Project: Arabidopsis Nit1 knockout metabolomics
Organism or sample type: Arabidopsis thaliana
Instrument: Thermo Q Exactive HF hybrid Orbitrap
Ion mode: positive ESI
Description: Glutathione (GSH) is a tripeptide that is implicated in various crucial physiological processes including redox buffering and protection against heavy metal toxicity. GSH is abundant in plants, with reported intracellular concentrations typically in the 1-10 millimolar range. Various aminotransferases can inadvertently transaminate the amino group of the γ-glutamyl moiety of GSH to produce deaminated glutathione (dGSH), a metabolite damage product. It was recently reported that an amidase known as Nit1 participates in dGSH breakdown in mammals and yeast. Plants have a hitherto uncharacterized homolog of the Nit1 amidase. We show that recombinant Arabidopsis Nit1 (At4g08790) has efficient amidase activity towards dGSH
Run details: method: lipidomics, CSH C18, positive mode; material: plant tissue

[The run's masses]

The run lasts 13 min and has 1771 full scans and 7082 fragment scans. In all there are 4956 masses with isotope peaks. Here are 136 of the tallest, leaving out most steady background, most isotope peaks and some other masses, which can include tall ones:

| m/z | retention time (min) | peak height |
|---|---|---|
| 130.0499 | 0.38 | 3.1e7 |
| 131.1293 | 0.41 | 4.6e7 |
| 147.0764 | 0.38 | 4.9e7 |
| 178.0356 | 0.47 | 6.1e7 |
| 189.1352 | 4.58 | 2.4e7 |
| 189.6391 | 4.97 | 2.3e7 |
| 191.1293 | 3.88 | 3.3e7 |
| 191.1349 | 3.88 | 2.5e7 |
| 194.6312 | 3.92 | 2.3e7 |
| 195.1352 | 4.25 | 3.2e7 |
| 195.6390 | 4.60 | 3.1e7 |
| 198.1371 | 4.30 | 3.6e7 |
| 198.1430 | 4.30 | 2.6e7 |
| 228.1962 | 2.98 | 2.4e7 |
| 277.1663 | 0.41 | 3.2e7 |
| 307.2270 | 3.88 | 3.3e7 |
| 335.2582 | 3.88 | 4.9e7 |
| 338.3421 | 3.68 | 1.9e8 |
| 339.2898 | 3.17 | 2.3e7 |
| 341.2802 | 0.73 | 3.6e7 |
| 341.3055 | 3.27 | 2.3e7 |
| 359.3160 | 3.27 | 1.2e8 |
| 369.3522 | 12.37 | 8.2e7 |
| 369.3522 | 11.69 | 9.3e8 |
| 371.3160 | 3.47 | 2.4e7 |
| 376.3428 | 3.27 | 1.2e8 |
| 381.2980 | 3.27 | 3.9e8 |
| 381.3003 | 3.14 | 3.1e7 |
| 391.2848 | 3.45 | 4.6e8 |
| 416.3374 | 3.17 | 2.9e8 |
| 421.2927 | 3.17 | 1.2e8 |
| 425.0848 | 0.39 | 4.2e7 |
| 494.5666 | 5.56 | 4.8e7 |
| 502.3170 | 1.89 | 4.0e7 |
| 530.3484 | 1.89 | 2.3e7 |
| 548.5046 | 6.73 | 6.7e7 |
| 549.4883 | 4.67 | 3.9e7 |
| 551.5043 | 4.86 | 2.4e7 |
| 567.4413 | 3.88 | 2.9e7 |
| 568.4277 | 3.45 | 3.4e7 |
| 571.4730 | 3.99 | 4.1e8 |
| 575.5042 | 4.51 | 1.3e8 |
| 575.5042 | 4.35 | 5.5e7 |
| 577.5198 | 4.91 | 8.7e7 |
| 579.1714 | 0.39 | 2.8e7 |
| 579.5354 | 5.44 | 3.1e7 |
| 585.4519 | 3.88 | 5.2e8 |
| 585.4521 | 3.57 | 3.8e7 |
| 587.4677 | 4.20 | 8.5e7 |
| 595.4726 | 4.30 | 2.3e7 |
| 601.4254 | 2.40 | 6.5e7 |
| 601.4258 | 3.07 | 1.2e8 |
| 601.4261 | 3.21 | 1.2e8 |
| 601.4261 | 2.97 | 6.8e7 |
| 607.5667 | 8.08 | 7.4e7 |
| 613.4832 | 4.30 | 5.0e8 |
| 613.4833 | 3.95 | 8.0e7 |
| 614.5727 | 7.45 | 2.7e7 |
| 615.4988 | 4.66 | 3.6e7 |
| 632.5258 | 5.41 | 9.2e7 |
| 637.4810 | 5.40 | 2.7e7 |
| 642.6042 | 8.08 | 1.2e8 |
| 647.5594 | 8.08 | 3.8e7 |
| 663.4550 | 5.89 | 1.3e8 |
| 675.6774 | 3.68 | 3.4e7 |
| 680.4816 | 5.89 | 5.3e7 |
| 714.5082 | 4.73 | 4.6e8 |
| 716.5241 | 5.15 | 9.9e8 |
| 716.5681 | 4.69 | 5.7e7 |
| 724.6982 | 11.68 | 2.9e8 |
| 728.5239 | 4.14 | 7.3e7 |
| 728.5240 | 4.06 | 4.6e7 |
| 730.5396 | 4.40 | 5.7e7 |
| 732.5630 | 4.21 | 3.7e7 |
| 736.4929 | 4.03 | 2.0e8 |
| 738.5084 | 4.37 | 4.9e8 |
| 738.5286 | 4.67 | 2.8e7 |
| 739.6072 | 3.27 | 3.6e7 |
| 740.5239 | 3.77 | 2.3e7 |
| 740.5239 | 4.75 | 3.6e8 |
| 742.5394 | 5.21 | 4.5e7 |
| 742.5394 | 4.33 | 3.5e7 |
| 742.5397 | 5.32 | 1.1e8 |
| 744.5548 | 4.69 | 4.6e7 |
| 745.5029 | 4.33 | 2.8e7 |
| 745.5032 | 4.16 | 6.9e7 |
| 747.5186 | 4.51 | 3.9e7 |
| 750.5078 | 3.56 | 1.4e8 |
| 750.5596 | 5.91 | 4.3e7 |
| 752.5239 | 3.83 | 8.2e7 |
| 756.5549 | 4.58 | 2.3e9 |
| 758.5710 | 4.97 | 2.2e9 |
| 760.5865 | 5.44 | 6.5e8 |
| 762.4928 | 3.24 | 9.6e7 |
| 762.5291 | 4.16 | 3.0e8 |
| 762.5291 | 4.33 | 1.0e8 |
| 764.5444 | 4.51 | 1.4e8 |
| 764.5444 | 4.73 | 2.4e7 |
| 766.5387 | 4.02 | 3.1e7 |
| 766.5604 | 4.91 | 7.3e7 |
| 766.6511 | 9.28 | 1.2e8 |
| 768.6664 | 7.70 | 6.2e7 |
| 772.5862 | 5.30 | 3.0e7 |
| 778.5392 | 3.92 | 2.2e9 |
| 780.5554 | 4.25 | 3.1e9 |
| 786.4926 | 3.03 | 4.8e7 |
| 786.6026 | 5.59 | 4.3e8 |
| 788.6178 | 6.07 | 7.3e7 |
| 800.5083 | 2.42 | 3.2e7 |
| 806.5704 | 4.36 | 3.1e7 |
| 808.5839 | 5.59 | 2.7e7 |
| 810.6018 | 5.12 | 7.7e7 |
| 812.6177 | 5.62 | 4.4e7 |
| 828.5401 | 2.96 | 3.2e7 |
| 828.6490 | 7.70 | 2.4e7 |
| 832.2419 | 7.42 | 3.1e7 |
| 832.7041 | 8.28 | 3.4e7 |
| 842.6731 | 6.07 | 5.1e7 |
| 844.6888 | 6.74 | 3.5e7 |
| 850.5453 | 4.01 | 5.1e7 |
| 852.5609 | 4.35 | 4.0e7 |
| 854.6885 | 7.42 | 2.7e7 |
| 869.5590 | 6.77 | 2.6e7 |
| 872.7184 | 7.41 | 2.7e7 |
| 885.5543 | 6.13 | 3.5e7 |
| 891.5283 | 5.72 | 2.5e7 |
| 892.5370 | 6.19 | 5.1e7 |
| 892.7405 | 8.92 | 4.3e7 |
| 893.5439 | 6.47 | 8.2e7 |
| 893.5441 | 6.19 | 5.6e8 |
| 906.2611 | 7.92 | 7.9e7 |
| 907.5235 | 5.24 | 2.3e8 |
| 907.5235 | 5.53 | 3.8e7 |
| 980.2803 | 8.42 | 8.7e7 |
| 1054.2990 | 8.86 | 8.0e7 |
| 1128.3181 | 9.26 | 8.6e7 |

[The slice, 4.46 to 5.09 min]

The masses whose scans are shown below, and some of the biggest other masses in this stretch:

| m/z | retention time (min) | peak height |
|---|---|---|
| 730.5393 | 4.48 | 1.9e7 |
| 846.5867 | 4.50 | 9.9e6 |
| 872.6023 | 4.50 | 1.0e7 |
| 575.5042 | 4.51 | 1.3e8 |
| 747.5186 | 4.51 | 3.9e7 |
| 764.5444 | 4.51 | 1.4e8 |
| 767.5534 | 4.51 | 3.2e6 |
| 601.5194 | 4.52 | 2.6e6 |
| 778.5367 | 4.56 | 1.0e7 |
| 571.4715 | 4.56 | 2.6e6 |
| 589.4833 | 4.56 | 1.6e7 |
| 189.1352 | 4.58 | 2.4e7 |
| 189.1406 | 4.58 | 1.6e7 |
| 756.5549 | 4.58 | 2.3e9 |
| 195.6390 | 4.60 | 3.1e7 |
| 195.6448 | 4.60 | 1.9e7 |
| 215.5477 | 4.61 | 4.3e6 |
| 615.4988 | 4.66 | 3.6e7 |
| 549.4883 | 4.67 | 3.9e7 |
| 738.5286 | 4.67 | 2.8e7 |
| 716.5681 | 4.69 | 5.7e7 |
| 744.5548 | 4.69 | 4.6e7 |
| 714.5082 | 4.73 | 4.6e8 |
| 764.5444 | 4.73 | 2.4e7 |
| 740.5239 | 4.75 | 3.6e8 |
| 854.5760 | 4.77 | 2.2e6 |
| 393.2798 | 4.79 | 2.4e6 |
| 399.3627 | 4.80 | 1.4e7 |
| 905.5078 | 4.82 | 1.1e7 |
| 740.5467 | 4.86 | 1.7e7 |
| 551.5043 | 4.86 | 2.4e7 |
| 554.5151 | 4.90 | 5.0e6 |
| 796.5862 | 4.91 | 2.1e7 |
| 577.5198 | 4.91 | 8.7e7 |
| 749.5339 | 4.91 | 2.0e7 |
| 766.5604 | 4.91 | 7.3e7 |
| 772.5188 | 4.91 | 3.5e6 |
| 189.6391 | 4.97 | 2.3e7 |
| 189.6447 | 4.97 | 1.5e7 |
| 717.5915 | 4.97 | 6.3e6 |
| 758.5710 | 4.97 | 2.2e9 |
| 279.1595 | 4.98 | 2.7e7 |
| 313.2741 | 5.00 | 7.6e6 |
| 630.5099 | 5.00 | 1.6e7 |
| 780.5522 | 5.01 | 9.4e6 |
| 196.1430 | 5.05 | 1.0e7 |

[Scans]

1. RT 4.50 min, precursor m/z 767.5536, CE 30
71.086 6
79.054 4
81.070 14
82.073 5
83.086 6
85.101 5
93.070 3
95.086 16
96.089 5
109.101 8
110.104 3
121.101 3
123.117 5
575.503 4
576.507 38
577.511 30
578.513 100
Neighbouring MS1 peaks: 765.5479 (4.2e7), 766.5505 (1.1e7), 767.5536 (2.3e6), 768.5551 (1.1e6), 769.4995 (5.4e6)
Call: By mass alone: 109.101 C8H13+, 95.086 C7H11+, 85.101 C6H13+, 83.086 C6H11+, 81.070 C6H9+, 71.086 C5H11+.

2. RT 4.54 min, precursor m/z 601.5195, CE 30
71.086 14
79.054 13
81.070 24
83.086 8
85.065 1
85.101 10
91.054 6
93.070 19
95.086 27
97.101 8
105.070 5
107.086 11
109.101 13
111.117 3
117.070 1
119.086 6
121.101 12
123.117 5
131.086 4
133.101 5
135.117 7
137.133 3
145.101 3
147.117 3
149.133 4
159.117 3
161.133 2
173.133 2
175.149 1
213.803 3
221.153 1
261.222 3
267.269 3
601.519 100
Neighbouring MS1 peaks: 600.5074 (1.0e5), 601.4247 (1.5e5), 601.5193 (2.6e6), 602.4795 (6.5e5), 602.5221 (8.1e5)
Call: C39H69O4+; most likely C39H70O5 as [M+H-H2O]+. No structure assigned. Class: Glycerolipids.
Fragment ions:
601.519 = precursor
267.269 = C18H35O+
261.222 = C18H29O+
173.133 = C13H17+
161.133 = C12H17+
159.117 = C12H15+
149.133 = C11H17+
147.117 = C11H15+
145.101 = C11H13+
137.133 = C10H17+
135.117 = C10H15+
133.101 = C10H13+
131.086 = C10H11+
123.117 = C9H15+
121.101 = C9H13+
119.086 = C9H11+
111.117 = C8H15+
109.101 = C8H13+
107.086 = C8H11+
105.070 = C8H9+
97.101 = C7H13+
95.086 = C7H11+
93.070 = C7H9+
91.054 = C7H7+
85.101 = C6H13+
83.086 = C6H11+
81.070 = C6H9+
79.054 = C6H7+
71.086 = C5H11+

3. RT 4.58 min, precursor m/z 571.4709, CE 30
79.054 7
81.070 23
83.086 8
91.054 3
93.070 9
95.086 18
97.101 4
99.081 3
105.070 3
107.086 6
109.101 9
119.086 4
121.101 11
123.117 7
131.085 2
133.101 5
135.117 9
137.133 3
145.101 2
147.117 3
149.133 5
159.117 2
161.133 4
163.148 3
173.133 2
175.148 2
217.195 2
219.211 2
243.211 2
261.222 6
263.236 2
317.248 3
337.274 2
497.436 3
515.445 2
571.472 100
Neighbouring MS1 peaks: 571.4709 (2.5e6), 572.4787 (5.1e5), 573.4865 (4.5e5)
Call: The ion is C35H64NaO4+. Another ion of the same compound would help confirm this.
Fragment ions:
571.472 = precursor
497.436 = C34H57O2+
337.274 = C21H37O3+
317.248 = C21H33O2+
261.222 = C18H29O+
243.211 = C18H27+
219.211 = C16H27+
217.195 = C16H25+
175.148 = C13H19+
173.133 = C13H17+
163.148 = C12H19+
161.133 = C12H17+
159.117 = C12H15+
149.133 = C11H17+
147.117 = C11H15+
145.101 = C11H13+
137.133 = C10H17+
135.117 = C10H15+
133.101 = C10H13+
131.085 = C10H11+
123.117 = C9H15+
121.101 = C9H13+
119.086 = C9H11+
109.101 = C8H13+
107.086 = C8H11+
105.070 = C8H9+
99.081 = C6H11O+
97.101 = C7H13+
95.086 = C7H11+
93.070 = C7H9+
91.054 = C7H7+
83.086 = C6H11+
81.070 = C6H9+
79.054 = C6H7+

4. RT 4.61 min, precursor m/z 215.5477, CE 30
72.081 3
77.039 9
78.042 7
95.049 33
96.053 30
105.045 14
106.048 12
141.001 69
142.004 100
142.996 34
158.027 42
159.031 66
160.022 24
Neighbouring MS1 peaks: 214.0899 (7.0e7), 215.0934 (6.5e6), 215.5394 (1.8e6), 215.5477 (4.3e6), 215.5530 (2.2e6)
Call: Not annotated. The spectrum may be mixed.

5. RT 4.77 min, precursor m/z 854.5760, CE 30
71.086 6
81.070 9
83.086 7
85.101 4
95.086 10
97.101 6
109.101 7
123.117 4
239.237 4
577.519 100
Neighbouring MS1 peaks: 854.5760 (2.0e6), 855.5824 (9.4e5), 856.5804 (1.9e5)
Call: [M+NH4]+ of PI 34:1, C43H81O13P (rule-based lipid annotation).
Fragment ions:
577.519 = C37H69O4+
239.237 = C16H31O+
109.101 = C8H13+
97.101 = C7H13+
95.086 = C7H11+
85.101 = C6H13+
83.086 = C6H11+
81.070 = C6H9+
71.086 = C5H11+

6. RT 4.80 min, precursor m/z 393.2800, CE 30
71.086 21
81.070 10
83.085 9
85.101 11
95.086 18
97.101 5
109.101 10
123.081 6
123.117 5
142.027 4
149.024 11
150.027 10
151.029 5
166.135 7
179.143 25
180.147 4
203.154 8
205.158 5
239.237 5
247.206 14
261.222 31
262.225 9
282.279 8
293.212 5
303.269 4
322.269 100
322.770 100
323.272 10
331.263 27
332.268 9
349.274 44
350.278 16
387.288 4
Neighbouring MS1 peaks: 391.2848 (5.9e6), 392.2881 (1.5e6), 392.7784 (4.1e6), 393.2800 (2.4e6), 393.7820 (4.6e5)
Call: By mass alone: 123.081 C8H11O+, 109.101 C8H13+, 95.086 C7H11+, 85.101 C6H13+, 83.085 C6H11+, 81.070 C6H9+, 71.086 C5H11+.

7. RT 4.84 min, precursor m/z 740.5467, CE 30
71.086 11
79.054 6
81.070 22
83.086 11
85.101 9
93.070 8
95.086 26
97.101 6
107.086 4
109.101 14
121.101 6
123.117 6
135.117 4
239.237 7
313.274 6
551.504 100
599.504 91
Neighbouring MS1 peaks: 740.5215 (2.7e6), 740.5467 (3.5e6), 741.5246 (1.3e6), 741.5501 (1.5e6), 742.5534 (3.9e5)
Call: Formula only (level 4): ion C38H79NO10P+; adduct uncertain.
Fragment ions:
551.504 = C35H67O4+
313.274 = C19H37O3+
239.237 = C16H31O+
135.117 = C10H15+
123.117 = C9H15+
121.101 = C9H13+
109.101 = C8H13+
107.086 = C8H11+
97.101 = C7H13+
95.086 = C7H11+
93.070 = C7H9+
85.101 = C6H13+
83.086 = C6H11+
81.070 = C6H9+
79.054 = C6H7+
71.086 = C5H11+

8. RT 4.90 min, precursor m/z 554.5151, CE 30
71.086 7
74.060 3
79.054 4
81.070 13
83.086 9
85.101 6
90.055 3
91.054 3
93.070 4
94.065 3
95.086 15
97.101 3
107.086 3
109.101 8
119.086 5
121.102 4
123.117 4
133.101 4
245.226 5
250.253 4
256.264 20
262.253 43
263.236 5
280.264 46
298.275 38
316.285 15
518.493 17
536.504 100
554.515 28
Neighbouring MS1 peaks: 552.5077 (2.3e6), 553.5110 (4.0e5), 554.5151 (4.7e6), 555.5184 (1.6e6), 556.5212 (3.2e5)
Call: Tentatively the lipid Cer 34:1;O3 (C34H67NO4, [M+H]+).
Fragment ions:
554.515 = precursor
536.504 = C34H66NO3+ loss of H2O
518.493 = C34H64NO2+ loss of 2 H2O
316.285 = C18H38NO3+
298.275 = C18H36NO2+
280.264 = C18H34NO+
262.253 = C18H32N+
256.264 = C16H34NO+
245.226 = C18H29+
133.101 = C10H13+
121.102 = C9H13+
119.086 = C9H11+
109.101 = C8H13+
95.086 = C7H11+
93.070 = C7H9+
85.101 = C6H13+
83.086 = C6H11+
81.070 = C6H9+
71.086 = C5H11+

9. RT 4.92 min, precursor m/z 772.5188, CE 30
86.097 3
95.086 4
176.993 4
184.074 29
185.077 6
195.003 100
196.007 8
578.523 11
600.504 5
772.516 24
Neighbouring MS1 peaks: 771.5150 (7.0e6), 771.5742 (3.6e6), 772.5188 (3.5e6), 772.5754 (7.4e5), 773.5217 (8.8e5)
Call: Tentative composition C40H77NaO10P+.

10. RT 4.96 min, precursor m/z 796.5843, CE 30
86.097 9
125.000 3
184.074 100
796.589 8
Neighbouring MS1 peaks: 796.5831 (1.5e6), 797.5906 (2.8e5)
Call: Tentative composition C45H83NO8P+. Class: Glycerophospholipids.
Fragment ions:
796.589 = precursor
184.074 = C5H15NO4P+
86.097 = C5H12N+

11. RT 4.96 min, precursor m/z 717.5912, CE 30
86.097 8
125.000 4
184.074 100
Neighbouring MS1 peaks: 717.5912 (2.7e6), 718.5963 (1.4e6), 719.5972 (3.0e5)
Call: Tentatively the lipid SM 35:1;O2 (C40H82N2O6P, [M]+).
Fragment ions:
184.074 = C5H15NO4P+
125.000 = C2H6O4P+
86.097 = C5H12N+

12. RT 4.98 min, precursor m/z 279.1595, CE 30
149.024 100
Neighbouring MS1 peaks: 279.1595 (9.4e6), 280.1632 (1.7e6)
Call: [M+H]+ of C16H22O4; a weak lead is Dibutyl phthalate, CCCCOC(=O)c1ccccc1C(=O)OCCCC or something close to it.
Candidates for C16H22O4 [M+H]+, with the chance of each:
Dibutyl phthalate, CCCCOC(=O)c1ccccc1C(=O)OCCCC, p=0.48
Diisobutyl phthalate, CC(C)COC(=O)c1ccccc1C(=O)OCC(C)C, p=0.07
Octyl hydrogen phthalate, CCCCCCCCOC(=O)c1ccccc1C(=O)O, p=0.05
MEHP, CCCCC(CC)COC(=O)c1ccccc1C(=O)O, p=0.04
none of these, p=0.36
Fragment ions:
149.024 = C8H5O3+

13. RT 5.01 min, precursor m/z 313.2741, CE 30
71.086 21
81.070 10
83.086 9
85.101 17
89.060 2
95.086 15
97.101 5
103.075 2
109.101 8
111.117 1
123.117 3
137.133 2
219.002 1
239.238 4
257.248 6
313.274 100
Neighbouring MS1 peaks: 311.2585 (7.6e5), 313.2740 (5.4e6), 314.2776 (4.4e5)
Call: The ion is C19H37O3+. Class: Glycerolipids.
Fragment ions:
313.274 = precursor
257.248 = C16H33O2+ loss of C3H4O
239.238 = C16H31O+ loss of C3H6O2
137.133 = C10H17+
123.117 = C9H15+
111.117 = C8H15+
109.101 = C8H13+
103.075 = C5H11O2+
97.101 = C7H13+
95.086 = C7H11+
85.101 = C6H13+
83.086 = C6H11+
81.070 = C6H9+
71.086 = C5H11+

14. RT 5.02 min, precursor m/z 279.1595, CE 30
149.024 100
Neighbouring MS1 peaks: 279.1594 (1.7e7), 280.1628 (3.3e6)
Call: [M+H]+ of C16H22O4; a weak lead is Dibutyl phthalate, CCCCOC(=O)c1ccccc1C(=O)OCCCC or something close to it. Class: Benzene and substituted derivatives.
Candidates for C16H22O4 [M+H]+, with the chance of each:
Dibutyl phthalate, CCCCOC(=O)c1ccccc1C(=O)OCCCC, p=0.47
Diisobutyl phthalate, CC(C)COC(=O)c1ccccc1C(=O)OCC(C)C, p=0.08
Octyl hydrogen phthalate, CCCCCCCCOC(=O)c1ccccc1C(=O)O, p=0.06
MEHP, CCCCC(CC)COC(=O)c1ccccc1C(=O)O, p=0.05
none of these, p=0.34
Fragment ions:
149.024 = C8H5O3+

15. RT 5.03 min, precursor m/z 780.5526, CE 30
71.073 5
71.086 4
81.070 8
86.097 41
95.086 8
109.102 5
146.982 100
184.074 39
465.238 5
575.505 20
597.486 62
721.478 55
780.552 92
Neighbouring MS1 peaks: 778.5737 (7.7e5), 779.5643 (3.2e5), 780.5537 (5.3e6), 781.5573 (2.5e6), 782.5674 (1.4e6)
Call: C42H80NNaO8P+; most likely C42H80NO8P as [M+Na]+. No structure assigned. Class: Glycerophospholipids.
Fragment ions:
780.552 = precursor
721.478 = C39H71NaO8P+ loss of C3H9N
575.505 = C37H67O4+
465.238 = C23H39NaO6P+
146.982 = C2H5NaO4P+
109.102 = C8H13+
95.086 = C7H11+
86.097 = C5H12N+
81.070 = C6H9+
71.086 = C5H11+

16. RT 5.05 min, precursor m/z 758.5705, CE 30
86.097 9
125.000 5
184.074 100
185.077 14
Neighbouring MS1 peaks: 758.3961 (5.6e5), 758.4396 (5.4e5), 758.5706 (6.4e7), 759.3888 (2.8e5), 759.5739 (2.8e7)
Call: Fragments are those of a phosphatidylcholine. Mass fits PC 34:2, C42H80NO8P, as [M+H]+.
Fragment ions:
184.074 = C5H15NO4P+
125.000 = C2H6O4P+
86.097 = C5H12N+

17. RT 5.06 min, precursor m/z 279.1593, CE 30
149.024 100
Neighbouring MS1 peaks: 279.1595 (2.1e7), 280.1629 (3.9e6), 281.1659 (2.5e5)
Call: [M+H]+ of C16H22O4; a weak lead is Dibutyl phthalate, CCCCOC(=O)c1ccccc1C(=O)OCCCC or something close to it.
Candidates for C16H22O4 [M+H]+, with the chance of each:
Dibutyl phthalate, CCCCOC(=O)c1ccccc1C(=O)OCCCC, p=0.48
Diisobutyl phthalate, CC(C)COC(=O)c1ccccc1C(=O)OCC(C)C, p=0.07
Octyl hydrogen phthalate, CCCCCCCCOC(=O)c1ccccc1C(=O)O, p=0.05
MEHP, CCCCC(CC)COC(=O)c1ccccc1C(=O)O, p=0.04
none of these, p=0.36
Fragment ions:
149.024 = C8H5O3+

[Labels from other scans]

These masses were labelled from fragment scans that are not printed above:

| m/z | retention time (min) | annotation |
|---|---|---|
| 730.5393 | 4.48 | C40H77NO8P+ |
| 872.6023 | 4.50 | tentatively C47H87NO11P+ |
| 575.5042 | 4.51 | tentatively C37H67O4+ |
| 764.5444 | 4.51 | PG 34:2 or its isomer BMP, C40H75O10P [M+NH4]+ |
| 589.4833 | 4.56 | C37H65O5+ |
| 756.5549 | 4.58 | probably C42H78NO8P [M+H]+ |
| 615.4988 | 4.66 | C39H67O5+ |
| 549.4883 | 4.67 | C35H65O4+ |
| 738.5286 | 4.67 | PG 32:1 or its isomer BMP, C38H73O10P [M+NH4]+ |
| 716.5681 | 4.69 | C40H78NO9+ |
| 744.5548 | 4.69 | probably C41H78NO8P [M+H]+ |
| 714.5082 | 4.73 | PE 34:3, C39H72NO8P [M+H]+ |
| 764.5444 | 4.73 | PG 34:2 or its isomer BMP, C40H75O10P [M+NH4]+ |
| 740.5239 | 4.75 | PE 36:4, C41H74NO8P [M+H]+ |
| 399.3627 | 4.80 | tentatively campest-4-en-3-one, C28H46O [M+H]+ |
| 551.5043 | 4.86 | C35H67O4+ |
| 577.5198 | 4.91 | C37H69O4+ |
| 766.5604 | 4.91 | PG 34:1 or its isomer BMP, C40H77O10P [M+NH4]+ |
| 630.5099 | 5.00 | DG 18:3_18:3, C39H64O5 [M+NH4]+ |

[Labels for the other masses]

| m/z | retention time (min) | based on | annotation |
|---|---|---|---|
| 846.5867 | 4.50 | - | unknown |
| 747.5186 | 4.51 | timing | probably [M+H]+ of the molecule that gives 764.5444 (PG 34:2 or its isomer BMP) |
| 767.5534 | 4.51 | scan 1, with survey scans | probably an isotope peak of 764.5444 |
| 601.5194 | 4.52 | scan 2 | probably C39H70O5 [M+H-H2O]+ |
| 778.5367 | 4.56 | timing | probably [M+Na]+ of the molecule that gives 756.5549 (C42H78NO8P) |
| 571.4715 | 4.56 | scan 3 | probably C35H64NaO4+ |
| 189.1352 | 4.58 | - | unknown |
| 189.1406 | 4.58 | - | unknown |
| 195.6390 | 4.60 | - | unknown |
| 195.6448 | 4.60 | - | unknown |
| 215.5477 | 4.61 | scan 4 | unknown |
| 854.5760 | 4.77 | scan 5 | PI 34:1, C43H81O13P [M+NH4]+ |
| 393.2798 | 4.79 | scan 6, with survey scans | probably an isotope peak of 392.7784 |
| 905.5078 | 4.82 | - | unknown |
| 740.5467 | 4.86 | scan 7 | C38H79NO10P+ |
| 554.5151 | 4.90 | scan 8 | tentatively Cer 34:1;O3, C34H67NO4 [M+H]+ |
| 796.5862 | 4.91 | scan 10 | tentatively C45H83NO8P+ |
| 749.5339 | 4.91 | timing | probably [M+H]+ of the molecule that gives 766.5604 (PG 34:1 or its isomer BMP) |
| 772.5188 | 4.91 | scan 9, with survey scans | probably an isotope peak of 771.5156 |
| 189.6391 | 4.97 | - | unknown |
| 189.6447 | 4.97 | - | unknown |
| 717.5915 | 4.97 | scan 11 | tentatively SM 35:1;O2, C40H82N2O6P [M]+ |
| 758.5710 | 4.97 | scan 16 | PC 34:2, C42H80NO8P [M+H]+ |
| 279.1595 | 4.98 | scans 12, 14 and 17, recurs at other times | tentatively Dibutyl phthalate or an isomer, C16H22O4 [M+H]+, usually a lab contaminant (perhaps background, or a peak's tail) |
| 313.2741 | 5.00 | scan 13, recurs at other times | C19H37O3+ (perhaps background, or a peak's tail) |
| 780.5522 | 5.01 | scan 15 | probably C42H80NO8P [M+Na]+ |
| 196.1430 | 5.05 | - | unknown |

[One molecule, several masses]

- At 4.51 min, 2 masses probably come from one molecule, PG 34:2 or its isomer BMP (C40H75O10P): 764.5444 [M+NH4]+ and 747.5186 [M+H]+.
- At 4.58 min, 2 masses probably come from one molecule, C42H78NO8P: 756.5549 [M+H]+ and 778.5367 [M+Na]+.
- At 4.91 min, 2 masses probably come from one molecule, PG 34:1 or its isomer BMP (C40H77O10P): 766.5604 [M+NH4]+ and 749.5339 [M+H]+.